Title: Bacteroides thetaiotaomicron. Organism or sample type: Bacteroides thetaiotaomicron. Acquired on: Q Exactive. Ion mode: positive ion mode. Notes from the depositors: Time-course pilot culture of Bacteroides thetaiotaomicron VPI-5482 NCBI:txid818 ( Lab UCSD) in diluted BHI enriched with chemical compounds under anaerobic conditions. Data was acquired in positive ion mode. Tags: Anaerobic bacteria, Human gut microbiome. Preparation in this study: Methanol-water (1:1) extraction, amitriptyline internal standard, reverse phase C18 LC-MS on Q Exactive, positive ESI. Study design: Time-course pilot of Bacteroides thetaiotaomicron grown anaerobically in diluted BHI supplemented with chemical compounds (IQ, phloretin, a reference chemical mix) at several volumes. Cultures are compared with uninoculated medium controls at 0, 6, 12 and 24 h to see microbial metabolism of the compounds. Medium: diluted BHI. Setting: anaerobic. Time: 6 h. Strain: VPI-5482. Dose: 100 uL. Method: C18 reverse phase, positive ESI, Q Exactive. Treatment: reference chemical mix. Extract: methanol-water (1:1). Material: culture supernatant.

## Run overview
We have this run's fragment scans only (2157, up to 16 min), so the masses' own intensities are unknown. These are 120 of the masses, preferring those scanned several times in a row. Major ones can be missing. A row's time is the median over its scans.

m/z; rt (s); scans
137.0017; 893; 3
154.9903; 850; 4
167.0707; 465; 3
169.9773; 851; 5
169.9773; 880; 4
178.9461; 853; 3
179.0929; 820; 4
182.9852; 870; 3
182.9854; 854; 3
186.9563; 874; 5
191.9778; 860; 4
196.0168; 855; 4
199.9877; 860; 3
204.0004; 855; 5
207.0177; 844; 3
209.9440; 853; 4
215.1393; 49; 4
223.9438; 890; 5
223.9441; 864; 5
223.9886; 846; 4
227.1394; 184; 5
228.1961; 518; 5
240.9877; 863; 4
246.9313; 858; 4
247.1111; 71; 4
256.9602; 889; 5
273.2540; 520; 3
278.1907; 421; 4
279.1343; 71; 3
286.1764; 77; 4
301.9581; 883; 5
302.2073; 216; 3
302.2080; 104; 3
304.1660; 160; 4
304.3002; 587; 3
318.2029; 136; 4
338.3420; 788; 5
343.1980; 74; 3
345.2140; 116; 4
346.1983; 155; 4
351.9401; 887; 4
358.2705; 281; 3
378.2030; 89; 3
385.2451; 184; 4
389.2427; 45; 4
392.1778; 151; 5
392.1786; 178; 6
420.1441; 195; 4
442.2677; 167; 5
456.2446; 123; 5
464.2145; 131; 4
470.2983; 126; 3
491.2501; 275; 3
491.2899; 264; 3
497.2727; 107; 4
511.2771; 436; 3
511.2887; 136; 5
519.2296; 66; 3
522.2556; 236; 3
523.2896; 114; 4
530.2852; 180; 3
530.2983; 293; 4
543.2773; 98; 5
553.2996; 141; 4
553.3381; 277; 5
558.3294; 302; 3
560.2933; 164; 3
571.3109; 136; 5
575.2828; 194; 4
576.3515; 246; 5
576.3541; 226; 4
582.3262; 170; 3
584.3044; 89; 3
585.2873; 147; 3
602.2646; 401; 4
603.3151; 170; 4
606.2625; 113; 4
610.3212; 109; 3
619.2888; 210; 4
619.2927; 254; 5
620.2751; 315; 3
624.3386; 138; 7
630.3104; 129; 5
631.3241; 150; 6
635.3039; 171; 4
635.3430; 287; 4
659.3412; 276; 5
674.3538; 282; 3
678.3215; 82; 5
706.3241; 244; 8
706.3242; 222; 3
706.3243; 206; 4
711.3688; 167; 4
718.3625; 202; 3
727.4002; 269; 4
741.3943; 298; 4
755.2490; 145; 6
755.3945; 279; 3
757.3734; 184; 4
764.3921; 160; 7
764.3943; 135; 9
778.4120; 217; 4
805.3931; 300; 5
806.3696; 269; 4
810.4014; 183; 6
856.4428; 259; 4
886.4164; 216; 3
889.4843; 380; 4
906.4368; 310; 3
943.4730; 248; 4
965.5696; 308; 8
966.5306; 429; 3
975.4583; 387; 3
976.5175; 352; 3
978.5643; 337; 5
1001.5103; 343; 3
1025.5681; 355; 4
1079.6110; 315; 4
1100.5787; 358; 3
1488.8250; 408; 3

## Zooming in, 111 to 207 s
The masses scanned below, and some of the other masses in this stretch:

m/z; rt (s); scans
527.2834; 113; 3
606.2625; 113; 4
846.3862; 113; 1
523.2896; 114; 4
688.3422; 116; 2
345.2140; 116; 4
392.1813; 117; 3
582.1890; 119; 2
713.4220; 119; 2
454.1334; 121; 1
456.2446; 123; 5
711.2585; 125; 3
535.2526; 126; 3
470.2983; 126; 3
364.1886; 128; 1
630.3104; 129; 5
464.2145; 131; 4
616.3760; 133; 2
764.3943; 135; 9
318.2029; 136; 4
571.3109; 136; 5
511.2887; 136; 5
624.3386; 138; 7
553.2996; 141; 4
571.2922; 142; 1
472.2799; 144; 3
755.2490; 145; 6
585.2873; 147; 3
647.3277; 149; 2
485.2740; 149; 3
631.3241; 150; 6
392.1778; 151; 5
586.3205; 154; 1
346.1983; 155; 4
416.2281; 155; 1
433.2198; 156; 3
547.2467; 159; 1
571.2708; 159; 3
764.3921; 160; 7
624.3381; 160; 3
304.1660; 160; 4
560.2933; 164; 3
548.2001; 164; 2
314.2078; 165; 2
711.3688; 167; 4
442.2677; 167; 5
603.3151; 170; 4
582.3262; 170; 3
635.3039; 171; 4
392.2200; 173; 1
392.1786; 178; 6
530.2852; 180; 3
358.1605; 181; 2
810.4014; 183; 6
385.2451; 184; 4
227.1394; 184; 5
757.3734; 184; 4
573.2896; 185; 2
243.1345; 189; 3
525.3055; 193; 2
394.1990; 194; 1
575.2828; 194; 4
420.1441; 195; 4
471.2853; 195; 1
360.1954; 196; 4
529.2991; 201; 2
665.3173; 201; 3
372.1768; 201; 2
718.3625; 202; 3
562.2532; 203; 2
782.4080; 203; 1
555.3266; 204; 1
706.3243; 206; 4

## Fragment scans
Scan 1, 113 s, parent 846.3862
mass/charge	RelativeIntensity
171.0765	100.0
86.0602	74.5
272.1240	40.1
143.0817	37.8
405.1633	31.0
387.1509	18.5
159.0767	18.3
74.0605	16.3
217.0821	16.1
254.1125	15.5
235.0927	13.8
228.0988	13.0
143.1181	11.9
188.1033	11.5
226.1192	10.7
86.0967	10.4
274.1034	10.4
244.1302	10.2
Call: Ion formula probably C34H56N9O16+. (p = 0.79).
Peak assignments:
  74.0605 C3H8NO+
  86.0602 C4H8NO+
  86.0967 C5H12N+
  143.0817 C6H11N2O2+
  143.1181 C7H15N2O+
  159.0767 C6H11N2O3+
  171.0765 C7H11N2O3+
  188.1033 C7H14N3O3+
  217.0821 C8H13N2O5+
  226.1192 C10H16N3O3+
  235.0927 C8H15N2O6+
  254.1125 C9H14N6O3+•
  272.1240 C11H18N3O5+
  274.1034 C10H16N3O6+

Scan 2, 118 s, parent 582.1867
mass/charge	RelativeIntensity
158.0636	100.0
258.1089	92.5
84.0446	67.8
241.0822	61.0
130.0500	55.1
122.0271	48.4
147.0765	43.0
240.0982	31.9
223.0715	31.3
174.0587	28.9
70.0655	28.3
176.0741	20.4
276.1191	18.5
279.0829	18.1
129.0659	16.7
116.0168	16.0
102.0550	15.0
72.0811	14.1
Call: Low-mass fragments fit 147.0765 C5H11N2O3+, 130.0500 C5H8NO3+, 129.0659 C5H9N2O2+, 102.0550 C4H8NO2+, 84.0446 C4H6NO+, 72.0811 C4H10N+, 70.0655 C4H8N+. Commonly read as 84.0446 (glutamate or glutamine fragment), 70.0655 (proline immonium), though other structures fit. Formula candidates: C24H32N5O10S+ 0.13.

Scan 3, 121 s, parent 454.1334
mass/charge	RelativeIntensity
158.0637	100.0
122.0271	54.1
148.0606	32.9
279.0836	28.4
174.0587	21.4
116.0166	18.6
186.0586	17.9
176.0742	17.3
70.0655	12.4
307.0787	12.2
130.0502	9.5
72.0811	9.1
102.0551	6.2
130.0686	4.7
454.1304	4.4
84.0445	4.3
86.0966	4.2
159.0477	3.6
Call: Low-mass fragments fit 148.0606 C5H10NO4+, 130.0502 C5H8NO3+, 102.0551 C4H8NO2+, 72.0811 C4H10N+, 70.0655 C4H8N+. Formula candidates: C24H24NO6S+ 0.18.

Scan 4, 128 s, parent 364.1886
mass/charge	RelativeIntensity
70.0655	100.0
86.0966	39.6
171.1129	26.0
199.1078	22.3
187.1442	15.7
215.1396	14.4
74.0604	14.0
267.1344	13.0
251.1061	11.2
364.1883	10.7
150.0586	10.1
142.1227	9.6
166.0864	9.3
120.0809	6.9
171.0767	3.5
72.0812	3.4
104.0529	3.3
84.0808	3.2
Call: Ion formula probably C15H30N3O5S+. (p = 0.60).
Peak assignments:
  70.0655 C4H8N+
  74.0604 C3H8NO+
  86.0966 C5H12N+
  120.0809 C8H10N+
  142.1227 C8H16NO+
  150.0586 C5H12NO2S+
  166.0864 C9H12NO2+
  171.1129 C8H15N2O2+
  187.1442 C9H19N2O2+
  199.1078 C9H15N2O3+
  215.1396 C10H19N2O3+
  251.1061 C9H19N2O4S+
  267.1344 C13H19N2O4+
  364.1883 precursor
Structure candidates for C15H29N3O5S [M+H]+, most likely first:
  Ile-Thr-Met, CCC(C)C(N)C(=O)NC(C(=O)NC(CCSC)C(=O)O)C(C)O (0.25)
  Leu-Thr-Met, CSCCC(NC(=O)C(NC(=O)C(N)CC(C)C)C(C)O)C(=O)O (0.05)
  not listed (0.70)

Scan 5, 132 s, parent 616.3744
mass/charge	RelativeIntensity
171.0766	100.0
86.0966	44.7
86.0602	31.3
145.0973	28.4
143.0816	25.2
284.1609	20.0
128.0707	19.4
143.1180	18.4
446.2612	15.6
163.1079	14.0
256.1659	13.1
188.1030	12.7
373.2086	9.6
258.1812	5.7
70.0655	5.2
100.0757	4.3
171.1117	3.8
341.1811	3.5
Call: Low-mass fragments fit 171.0766 C7H11N2O3+, 163.1079 C6H15N2O3+, 145.0973 C6H13N2O2+, 143.1180 C7H15N2O+, 143.0816 C6H11N2O2+, 128.0707 C6H10NO2+, 86.0966 C5H12N+, 86.0602 C4H8NO+, 70.0655 C4H8N+. Commonly read as 86.0966 (leucine or isoleucine immonium), though other structures fit.

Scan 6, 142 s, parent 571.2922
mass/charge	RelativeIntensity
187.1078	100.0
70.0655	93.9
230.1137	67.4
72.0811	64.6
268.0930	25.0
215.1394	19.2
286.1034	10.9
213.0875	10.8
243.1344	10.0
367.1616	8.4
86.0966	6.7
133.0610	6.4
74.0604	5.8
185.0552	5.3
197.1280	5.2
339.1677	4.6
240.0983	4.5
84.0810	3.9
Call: Low-mass fragments fit 86.0966 C5H12N+, 74.0604 C3H8NO+, 72.0811 C4H10N+, 70.0655 C4H8N+. Commonly read as 70.0655 (proline immonium), though other structures fit. Formula candidates: C33H39N4O5+ 0.12.

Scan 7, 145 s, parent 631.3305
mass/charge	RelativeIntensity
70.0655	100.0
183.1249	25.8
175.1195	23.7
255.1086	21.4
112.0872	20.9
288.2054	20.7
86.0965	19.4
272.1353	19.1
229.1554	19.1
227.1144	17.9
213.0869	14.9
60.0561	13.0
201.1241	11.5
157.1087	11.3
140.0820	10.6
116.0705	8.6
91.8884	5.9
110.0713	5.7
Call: Ion formula probably C27H47N6O11+. The call may need more than this one scan. (p = 0.76).
Peak assignments:
  70.0655 C4H8N+
  86.0965 C5H12N+
  110.0713 C5H8N3+
  112.0872 C5H10N3+
  116.0705 C5H10NO2+
  140.0820 C6H10N3O+
  157.1087 C6H13N4O+
  175.1195 C6H15N4O2+
  183.1249 C8H15N4O+
  201.1241 C9H17N2O3+
  213.0869 C9H13N2O4+
  227.1144 C9H15N4O3+
  229.1554 C11H21N2O3+
  272.1353 C10H18N5O4+

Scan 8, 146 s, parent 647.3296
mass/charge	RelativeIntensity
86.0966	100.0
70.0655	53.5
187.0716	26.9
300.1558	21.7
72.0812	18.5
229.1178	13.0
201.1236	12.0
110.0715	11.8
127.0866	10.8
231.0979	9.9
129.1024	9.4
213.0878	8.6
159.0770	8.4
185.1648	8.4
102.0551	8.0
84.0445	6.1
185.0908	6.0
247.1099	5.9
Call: Low-mass fragments fit 159.0770 C6H11N2O3+, 129.1024 C6H13N2O+, 127.0866 C6H11N2O+, 110.0715 C5H8N3+, 102.0551 C4H8NO2+, 86.0966 C5H12N+, 84.0445 C4H6NO+, 72.0812 C4H10N+, 70.0655 C4H8N+. Commonly read as 86.0966 (leucine or isoleucine immonium), 70.0655 (proline immonium), though other structures fit. Formula candidates: C32H47N4O10+ 0.09.

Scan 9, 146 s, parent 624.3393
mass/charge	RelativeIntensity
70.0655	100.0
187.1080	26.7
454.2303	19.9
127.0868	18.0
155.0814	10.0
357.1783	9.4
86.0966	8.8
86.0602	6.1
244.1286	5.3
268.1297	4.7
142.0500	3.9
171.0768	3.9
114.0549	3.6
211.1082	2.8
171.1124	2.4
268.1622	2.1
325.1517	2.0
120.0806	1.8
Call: Low-mass fragments fit 155.0814 C7H11N2O2+, 127.0868 C6H11N2O+, 86.0966 C5H12N+, 86.0602 C4H8NO+, 70.0655 C4H8N+. Commonly read as 70.0655 (proline immonium), though other structures fit.

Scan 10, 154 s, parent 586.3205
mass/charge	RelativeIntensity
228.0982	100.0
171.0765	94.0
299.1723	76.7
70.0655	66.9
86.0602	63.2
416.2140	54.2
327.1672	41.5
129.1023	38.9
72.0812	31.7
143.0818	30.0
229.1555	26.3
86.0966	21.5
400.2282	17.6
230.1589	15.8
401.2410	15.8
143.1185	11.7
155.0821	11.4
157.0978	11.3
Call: Low-mass fragments fit 171.0765 C7H11N2O3+, 157.0978 C7H13N2O2+, 155.0821 C7H11N2O2+, 143.1185 C7H15N2O+, 143.0818 C6H11N2O2+, 129.1023 C6H13N2O+, 86.0966 C5H12N+, 86.0602 C4H8NO+, 72.0812 C4H10N+, 70.0655 C4H8N+. Commonly read as 86.0966 (leucine or isoleucine immonium), 70.0655 (proline immonium), though other structures fit.

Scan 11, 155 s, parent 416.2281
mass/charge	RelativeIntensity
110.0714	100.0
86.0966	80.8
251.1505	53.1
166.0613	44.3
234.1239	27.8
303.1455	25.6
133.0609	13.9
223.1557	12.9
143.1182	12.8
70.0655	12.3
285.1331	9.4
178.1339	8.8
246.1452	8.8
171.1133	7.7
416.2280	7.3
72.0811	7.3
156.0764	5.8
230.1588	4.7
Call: Tentatively CCC(C)C(N)C(=O)NC(Cc1cnc[nH]1)C(=O)NC(Cc1ccccc1)C(=O)O or a related isomer (C21H29N5O4, [M+H]+). (p = 0.52). Class: Polypeptides.
Peak assignments:
  70.0655 C4H8N+
  72.0811 C4H10N+
  86.0966 C5H12N+
  110.0714 C5H8N3+
  133.0609 C4H9N2O3+
  143.1182 C7H15N2O+
  156.0764 C6H10N3O2+
  166.0613 C7H8N3O2+
  171.1133 C8H15N2O2+
  178.1339 C10H16N3+
  223.1557 C11H19N4O+
  234.1239 C12H16N3O2+
  246.1452 C10H20N3O4+
  251.1505 C12H19N4O2+
  303.1455 C15H19N4O3+
  416.2280 precursor
Structure candidates for C21H29N5O4 [M+H]+, most likely first:
  CCC(C)C(N)C(=O)NC(Cc1cnc[nH]1)C(=O)NC(Cc1ccccc1)C(=O)O (0.19)
  CC(C)CC(N)C(=O)NC(Cc1cnc[nH]1)C(=O)NC(Cc1ccccc1)C(=O)O (0.04)
  not listed (0.77)

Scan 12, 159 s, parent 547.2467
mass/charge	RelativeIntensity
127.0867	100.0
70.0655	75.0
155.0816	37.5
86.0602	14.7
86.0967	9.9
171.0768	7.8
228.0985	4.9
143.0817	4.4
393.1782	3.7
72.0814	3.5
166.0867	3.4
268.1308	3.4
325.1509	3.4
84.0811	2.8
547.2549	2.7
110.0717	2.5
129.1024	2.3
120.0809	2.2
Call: Low-mass fragments fit 171.0768 C7H11N2O3+, 155.0816 C7H11N2O2+, 127.0867 C6H11N2O+, 86.0967 C5H12N+, 86.0602 C4H8NO+, 70.0655 C4H8N+. Commonly read as 70.0655 (proline immonium), though other structures fit. Formula candidates: C19H39N4O14+ 0.34.

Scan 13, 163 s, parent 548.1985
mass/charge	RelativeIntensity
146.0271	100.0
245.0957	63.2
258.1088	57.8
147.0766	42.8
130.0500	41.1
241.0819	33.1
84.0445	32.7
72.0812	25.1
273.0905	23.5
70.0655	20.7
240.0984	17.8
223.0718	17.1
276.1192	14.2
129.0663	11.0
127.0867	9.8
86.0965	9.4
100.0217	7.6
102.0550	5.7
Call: Low-mass fragments fit 147.0766 C5H11N2O3+, 130.0500 C5H8NO3+, 129.0663 C5H9N2O2+, 127.0867 C6H11N2O+, 102.0550 C4H8NO2+, 86.0965 C5H12N+, 84.0445 C4H6NO+, 72.0812 C4H10N+, 70.0655 C4H8N+. Commonly read as 84.0445 (glutamate or glutamine fragment), 70.0655 (proline immonium), though other structures fit.

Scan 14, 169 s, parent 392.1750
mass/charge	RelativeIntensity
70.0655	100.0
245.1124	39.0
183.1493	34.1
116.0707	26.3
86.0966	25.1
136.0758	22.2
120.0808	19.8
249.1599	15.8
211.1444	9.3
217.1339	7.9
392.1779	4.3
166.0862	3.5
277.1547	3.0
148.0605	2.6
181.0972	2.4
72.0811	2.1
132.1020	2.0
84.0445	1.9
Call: Low-mass fragments fit 136.0758 C8H10NO+, 120.0808 C8H10N+, 116.0707 C5H10NO2+, 86.0966 C5H12N+, 70.0655 C4H8N+. Commonly read as 136.0758 (tyrosine immonium), 120.0808 (phenylalanine immonium), 86.0966 (leucine or isoleucine immonium), though other structures fit.

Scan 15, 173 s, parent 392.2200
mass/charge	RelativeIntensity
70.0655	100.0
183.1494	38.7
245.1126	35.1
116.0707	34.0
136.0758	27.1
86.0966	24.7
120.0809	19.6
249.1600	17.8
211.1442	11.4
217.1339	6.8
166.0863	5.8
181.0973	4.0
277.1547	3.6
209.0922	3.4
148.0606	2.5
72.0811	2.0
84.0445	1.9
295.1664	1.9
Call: Ion C20H30N3O5+, likely [M+H]+ of C20H29N3O5; structure open. (p = 0.96).
Peak assignments:
  70.0655 C4H8N+
  86.0966 C5H12N+
  116.0707 C5H10NO2+
  120.0809 C8H10N+
  136.0758 C8H10NO+
  166.0863 C9H12NO2+
  183.1494 C10H19N2O+
  211.1442 C11H19N2O2+
  217.1339 C13H17N2O+
  245.1126 C10H17N2O5+
  249.1600 C14H21N2O2+
Structure candidates for C20H29N3O5 [M+H]+, most likely first:
  Pro-Ile-Tyr, CCC(C)C(NC(=O)C1CCCN1)C(=O)NC(Cc1ccc(O)cc1)C(=O)O (0.25)
  Pro-Leu-Tyr, CC(C)CC(NC(=O)C1CCCN1)C(=O)NC(Cc1ccc(O)cc1)C(=O)O (0.06)
  not listed (0.69)

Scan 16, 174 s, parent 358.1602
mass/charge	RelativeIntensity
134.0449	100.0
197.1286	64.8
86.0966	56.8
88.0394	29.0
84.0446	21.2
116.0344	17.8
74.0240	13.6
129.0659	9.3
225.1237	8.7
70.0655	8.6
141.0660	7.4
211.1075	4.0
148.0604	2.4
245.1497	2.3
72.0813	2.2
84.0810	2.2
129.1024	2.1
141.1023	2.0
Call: Ion C15H24N3O7+, likely [M+H]+ of C15H23N3O7; structure open. (p = 0.78).
Peak assignments:
  70.0655 C4H8N+
  74.0240 C2H4NO2+
  84.0446 C4H6NO+
  86.0966 C5H12N+
  88.0394 C3H6NO2+
  116.0344 C4H6NO3+
  129.0659 C5H9N2O2+
  134.0449 C4H8NO4+
  141.0660 C6H9N2O2+
  197.1286 C10H17N2O2+
  225.1237 C11H17N2O3+

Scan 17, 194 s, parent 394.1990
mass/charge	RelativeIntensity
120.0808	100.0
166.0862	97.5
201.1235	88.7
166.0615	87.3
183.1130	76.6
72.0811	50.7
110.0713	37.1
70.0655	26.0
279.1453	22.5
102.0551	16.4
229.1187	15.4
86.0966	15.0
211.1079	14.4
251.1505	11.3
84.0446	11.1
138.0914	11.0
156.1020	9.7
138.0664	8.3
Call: Tentative: Glu-Val-Phe (C19H27N3O6, [M+H]+), NC(CCC(=O)O)C(=O)NC(C(=O)NC(Cc1ccccc1)C(=O)O)C(C)C, or a close isomer.
Peak assignments:
  70.0655 C4H8N+
  72.0811 C4H10N+
  84.0446 C4H6NO+
  86.0966 C5H12N+
  102.0551 C4H8NO2+
  110.0713 C5H8N3+
  120.0808 C8H10N+
  138.0914 C8H12NO+
  156.1020 C8H14NO2+
  166.0862 C9H12NO2+
  183.1130 C9H15N2O2+
  201.1235 C9H17N2O3+
  211.1079 C10H15N2O3+
  229.1187 C10H17N2O4+

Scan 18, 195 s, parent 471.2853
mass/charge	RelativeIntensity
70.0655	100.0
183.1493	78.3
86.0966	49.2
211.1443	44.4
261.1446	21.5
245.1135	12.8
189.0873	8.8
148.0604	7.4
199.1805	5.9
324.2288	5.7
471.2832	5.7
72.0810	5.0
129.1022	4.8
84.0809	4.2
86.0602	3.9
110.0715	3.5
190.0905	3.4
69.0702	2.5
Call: Low-mass fragments fit 148.0604 C5H10NO4+, 86.0966 C5H12N+, 72.0810 C4H10N+, 70.0655 C4H8N+. Commonly read as 86.0966 (leucine or isoleucine immonium), 70.0655 (proline immonium), though other structures fit. Formula candidates: C27H39N2O5+ 0.43.

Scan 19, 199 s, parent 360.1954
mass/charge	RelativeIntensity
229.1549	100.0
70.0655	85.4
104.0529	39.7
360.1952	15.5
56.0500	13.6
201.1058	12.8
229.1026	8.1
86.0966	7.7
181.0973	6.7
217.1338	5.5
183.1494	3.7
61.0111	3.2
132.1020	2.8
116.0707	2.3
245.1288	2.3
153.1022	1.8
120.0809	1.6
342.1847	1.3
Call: Ion C16H30N3O4S+, likely [M+H]+ of C16H29N3O4S; structure open. (p = 0.90).
Peak assignments:
  56.0500 C3H6N+
  70.0655 C4H8N+
  86.0966 C5H12N+
  104.0529 C4H10NS+
  181.0973 C9H13N2O2+
  201.1058 C9H17N2OS+
  217.1338 C13H17N2O+
  229.1549 C11H21N2O3+
  360.1952 precursor
Structure candidates for C16H29N3O4S [M+H]+, most likely first:
  Met-Pro-Leu, CSCCC(N)C(=O)N1CCCC1C(=O)NC(CC(C)C)C(=O)O (0.20)
  Met-Pro-Ile, CCC(C)C(NC(=O)C1CCCN1C(=O)C(N)CCSC)C(=O)O (0.17)
  not listed (0.63)

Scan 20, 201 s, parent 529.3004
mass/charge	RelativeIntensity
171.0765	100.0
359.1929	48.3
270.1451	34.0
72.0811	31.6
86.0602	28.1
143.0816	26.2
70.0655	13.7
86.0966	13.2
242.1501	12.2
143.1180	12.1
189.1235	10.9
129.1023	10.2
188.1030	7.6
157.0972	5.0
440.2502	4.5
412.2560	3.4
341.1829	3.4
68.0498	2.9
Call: Ion C23H41N6O8+, likely [M+H]+ of C23H40N6O8; structure open. (p = 0.90). Class: Carboxylic acids and derivatives.
Peak assignments:
  70.0655 C4H8N+
  72.0811 C4H10N+
  86.0602 C4H8NO+
  86.0966 C5H12N+
  129.1023 C6H13N2O+
  143.0816 C6H11N2O2+
  143.1180 C7H15N2O+
  157.0972 C7H13N2O2+
  171.0765 C7H11N2O3+
  188.1030 C7H14N3O3+
  189.1235 C8H17N2O3+
  242.1501 C11H20N3O3+
  270.1451 C12H20N3O4+
  359.1929 C15H27N4O6+
  440.2502 C20H34N5O6+ loss of C3H7NO2

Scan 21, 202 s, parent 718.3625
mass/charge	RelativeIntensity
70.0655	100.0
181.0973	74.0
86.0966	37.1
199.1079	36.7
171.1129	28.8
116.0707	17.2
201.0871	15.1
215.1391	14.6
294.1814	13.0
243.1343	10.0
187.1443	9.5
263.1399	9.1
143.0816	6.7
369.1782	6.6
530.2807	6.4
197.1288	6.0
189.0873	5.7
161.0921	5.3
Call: Ion C30H52N7O13+, likely [M+H]+ of C30H51N7O13; structure open. (p = 0.76).
Peak assignments:
  70.0655 C4H8N+
  86.0966 C5H12N+
  116.0707 C5H10NO2+
  143.0816 C6H11N2O2+
  161.0921 C6H13N2O3+
  171.1129 C8H15N2O2+
  181.0973 C9H13N2O2+
  187.1443 C9H19N2O2+
  189.0873 C7H13N2O4+
  197.1288 C10H17N2O2+
  199.1079 C9H15N2O3+
  201.0871 C8H13N2O4+
  215.1391 C10H19N2O3+
  243.1343 C11H19N2O4+
  263.1399 C14H19N2O3+
  294.1814 C15H24N3O3+
  530.2807 C22H44NO13+

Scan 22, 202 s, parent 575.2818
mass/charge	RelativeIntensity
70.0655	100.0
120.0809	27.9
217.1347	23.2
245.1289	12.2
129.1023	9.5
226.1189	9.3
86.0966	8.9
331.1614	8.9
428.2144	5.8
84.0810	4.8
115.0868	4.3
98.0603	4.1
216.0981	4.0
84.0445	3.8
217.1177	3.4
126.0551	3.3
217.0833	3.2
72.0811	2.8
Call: [M+H]+ of C27H38N6O8; probably NC(=O)CCC(NC(=O)C1CCCN1C(=O)C1CCCN1C(=O)C(N)Cc1ccccc1)C(=O)NC(CO)C(=O)O or a near isomer. (p = 0.73).
Peak assignments:
  70.0655 C4H8N+
  84.0810 C5H10N+
  86.0966 C5H12N+
  98.0603 C5H8NO+
  115.0868 C5H11N2O+
  120.0809 C8H10N+
  129.1023 C6H13N2O+
  217.1347 C13H17N2O+
  226.1189 C10H16N3O3+
  245.1289 C14H17N2O2+
  331.1614 C13H23N4O6+
  428.2144 C18H30N5O7+

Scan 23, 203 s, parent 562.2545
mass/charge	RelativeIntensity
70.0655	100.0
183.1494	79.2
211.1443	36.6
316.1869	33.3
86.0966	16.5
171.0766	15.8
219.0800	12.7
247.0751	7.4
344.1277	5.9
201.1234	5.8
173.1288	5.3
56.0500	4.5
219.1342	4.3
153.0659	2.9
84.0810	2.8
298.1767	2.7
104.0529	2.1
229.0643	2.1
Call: Ion C23H40N5O9S+, likely [M+H]+ of C23H39N5O9S; structure open. (p = 0.81).
Peak assignments:
  56.0500 C3H6N+
  70.0655 C4H8N+
  86.0966 C5H12N+
  171.0766 C7H11N2O3+
  173.1288 C8H17N2O2+
  183.1494 C10H19N2O+
  201.1234 C9H17N2O3+
  211.1443 C11H19N2O2+
  219.1342 C9H19N2O4+
  316.1869 C14H26N3O5+
  344.1277 C14H22N3O5S+
Structure candidates for C23H39N5O9S [M+H]+, most likely first:
  CSCCC(NC(=O)C(N)CC(=O)O)C(=O)N1CCCC1C(=O)NC(CC(C)C)C(=O)NC(CO)C(=O)O (in silico) (0.11)
  not listed (0.89)

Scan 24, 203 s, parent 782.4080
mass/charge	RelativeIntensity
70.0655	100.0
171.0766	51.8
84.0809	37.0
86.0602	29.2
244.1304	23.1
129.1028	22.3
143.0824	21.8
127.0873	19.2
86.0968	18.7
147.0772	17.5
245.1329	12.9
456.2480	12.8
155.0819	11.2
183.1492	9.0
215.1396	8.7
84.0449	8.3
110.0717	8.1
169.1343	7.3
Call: Low-mass fragments fit 171.0766 C7H11N2O3+, 155.0819 C7H11N2O2+, 129.1028 C6H13N2O+, 110.0717 C5H8N3+, 86.0968 C5H12N+, 86.0602 C4H8NO+, 84.0809 C5H10N+, 84.0449 C4H6NO+, 70.0655 C4H8N+. Commonly read as 86.0968 (leucine or isoleucine immonium), 84.0809 (lysine or pipecolate immonium), 70.0655 (proline immonium), though other structures fit.

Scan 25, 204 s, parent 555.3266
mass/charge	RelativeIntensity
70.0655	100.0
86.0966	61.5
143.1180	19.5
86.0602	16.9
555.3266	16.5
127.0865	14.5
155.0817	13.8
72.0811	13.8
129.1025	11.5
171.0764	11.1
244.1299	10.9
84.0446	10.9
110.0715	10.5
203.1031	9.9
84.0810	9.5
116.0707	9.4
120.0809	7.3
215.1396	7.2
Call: Low-mass fragments fit 171.0764 C7H11N2O3+, 155.0817 C7H11N2O2+, 143.1180 C7H15N2O+, 129.1025 C6H13N2O+, 127.0865 C6H11N2O+, 120.0809 C8H10N+, 116.0707 C5H10NO2+, 110.0715 C5H8N3+, 86.0966 C5H12N+, 86.0602 C4H8NO+, 84.0810 C5H10N+, 84.0446 C4H6NO+, 72.0811 C4H10N+, 70.0655 C4H8N+. Commonly read as 86.0966 (leucine or isoleucine immonium), 70.0655 (proline immonium), though other structures fit.

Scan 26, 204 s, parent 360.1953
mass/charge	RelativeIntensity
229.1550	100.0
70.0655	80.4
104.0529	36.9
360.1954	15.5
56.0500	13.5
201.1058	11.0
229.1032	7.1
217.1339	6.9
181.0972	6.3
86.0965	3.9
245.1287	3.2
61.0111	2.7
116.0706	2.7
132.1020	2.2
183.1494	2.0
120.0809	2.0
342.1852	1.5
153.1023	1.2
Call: Ion C16H30N3O4S+, likely [M+H]+ of C16H29N3O4S; structure open. (p = 0.90).
Peak assignments:
  56.0500 C3H6N+
  70.0655 C4H8N+
  104.0529 C4H10NS+
  181.0972 C9H13N2O2+
  201.1058 C9H17N2OS+
  217.1339 C13H17N2O+
  229.1550 C11H21N2O3+
  360.1954 precursor
Structure candidates for C16H29N3O4S [M+H]+, most likely first:
  Met-Pro-Leu, CSCCC(N)C(=O)N1CCCC1C(=O)NC(CC(C)C)C(=O)O (0.20)
  Met-Pro-Ile, CCC(C)C(NC(=O)C1CCCN1C(=O)C(N)CCSC)C(=O)O (0.17)
  not listed (0.63)

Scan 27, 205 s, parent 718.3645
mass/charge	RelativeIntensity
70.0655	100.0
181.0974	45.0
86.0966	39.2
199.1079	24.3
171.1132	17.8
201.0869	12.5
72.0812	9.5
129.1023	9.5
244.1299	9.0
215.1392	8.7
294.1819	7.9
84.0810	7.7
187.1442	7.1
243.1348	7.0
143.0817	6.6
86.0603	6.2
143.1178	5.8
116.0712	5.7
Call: Ion C30H52N7O13+, likely [M+H]+ of C30H51N7O13; structure open. (p = 0.74).
Peak assignments:
  70.0655 C4H8N+
  72.0812 C4H10N+
  84.0810 C5H10N+
  86.0603 C4H8NO+
  86.0966 C5H12N+
  116.0712 C5H10NO2+
  129.1023 C6H13N2O+
  143.0817 C6H11N2O2+
  143.1178 C7H15N2O+
  171.1132 C8H15N2O2+
  181.0974 C9H13N2O2+
  187.1442 C9H19N2O2+
  199.1079 C9H15N2O3+
  201.0869 C8H13N2O4+
  215.1392 C10H19N2O3+
  294.1819 C15H24N3O3+

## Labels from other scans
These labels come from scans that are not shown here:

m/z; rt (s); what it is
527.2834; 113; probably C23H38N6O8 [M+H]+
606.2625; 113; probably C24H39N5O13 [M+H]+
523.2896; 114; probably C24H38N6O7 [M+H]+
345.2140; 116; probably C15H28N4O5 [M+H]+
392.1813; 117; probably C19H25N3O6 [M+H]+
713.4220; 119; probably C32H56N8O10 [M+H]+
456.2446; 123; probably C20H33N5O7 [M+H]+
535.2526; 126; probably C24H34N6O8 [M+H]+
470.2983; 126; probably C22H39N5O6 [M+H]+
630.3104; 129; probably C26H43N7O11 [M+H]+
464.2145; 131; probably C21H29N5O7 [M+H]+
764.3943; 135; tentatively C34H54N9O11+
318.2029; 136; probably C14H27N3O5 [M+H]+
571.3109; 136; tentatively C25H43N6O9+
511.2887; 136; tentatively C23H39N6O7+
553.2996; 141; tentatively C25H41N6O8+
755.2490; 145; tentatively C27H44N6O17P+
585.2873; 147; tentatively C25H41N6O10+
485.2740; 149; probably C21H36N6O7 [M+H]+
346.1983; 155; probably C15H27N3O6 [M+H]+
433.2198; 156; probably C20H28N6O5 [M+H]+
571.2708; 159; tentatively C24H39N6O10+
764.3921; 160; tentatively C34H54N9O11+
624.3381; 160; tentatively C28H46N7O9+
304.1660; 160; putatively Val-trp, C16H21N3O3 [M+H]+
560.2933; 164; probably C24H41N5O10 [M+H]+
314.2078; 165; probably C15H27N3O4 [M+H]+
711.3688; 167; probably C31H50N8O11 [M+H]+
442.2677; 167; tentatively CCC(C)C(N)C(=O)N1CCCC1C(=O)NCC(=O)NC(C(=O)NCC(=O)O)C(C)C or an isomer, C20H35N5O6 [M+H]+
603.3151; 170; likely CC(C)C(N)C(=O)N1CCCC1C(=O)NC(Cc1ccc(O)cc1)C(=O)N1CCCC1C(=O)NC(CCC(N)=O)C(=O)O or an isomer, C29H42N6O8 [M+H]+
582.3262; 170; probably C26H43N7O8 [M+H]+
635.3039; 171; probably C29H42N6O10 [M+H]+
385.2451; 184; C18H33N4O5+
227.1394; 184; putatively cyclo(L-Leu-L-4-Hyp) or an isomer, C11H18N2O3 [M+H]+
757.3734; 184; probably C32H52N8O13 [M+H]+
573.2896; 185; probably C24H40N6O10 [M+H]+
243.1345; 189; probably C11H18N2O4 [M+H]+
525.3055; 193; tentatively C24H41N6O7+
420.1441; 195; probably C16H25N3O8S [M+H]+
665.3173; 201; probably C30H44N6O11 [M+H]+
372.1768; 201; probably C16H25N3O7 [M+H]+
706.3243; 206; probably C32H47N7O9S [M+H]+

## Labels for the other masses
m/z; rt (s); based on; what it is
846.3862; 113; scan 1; tentatively C34H56N9O16+
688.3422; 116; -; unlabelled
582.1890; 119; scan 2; unlabelled
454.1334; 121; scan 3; unlabelled
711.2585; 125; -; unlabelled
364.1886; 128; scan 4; tentatively C15H30N3O5S+
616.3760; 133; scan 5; unlabelled
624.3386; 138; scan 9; unlabelled
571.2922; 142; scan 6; unlabelled
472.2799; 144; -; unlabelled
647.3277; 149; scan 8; unlabelled
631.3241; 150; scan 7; tentatively C27H47N6O11+
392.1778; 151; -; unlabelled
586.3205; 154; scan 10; unlabelled
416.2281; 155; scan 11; tentatively CCC(C)C(N)C(=O)NC(Cc1cnc[nH]1)C(=O)NC(Cc1ccccc1)C(=O)O or an isomer, C21H29N5O4 [M+H]+
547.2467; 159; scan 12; unlabelled
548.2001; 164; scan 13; unlabelled
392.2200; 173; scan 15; probably C20H29N3O5 [M+H]+
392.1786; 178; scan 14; unlabelled
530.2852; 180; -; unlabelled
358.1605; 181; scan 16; probably C15H23N3O7 [M+H]+
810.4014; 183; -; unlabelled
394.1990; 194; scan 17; tentatively Glu-Val-Phe or an isomer, C19H27N3O6 [M+H]+
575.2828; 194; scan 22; likely NC(=O)CCC(NC(=O)C1CCCN1C(=O)C1CCCN1C(=O)C(N)Cc1ccccc1)C(=O)NC(CO)C(=O)O or an isomer, C27H38N6O8 [M+H]+
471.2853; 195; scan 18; unlabelled
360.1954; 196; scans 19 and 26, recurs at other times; probably C16H29N3O4S [M+H]+ (perhaps background, or a peak's tail)
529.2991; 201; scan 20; probably C23H40N6O8 [M+H]+
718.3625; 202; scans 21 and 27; probably C30H51N7O13 [M+H]+
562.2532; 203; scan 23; probably C23H39N5O9S [M+H]+
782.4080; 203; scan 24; unlabelled
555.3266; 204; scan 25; unlabelled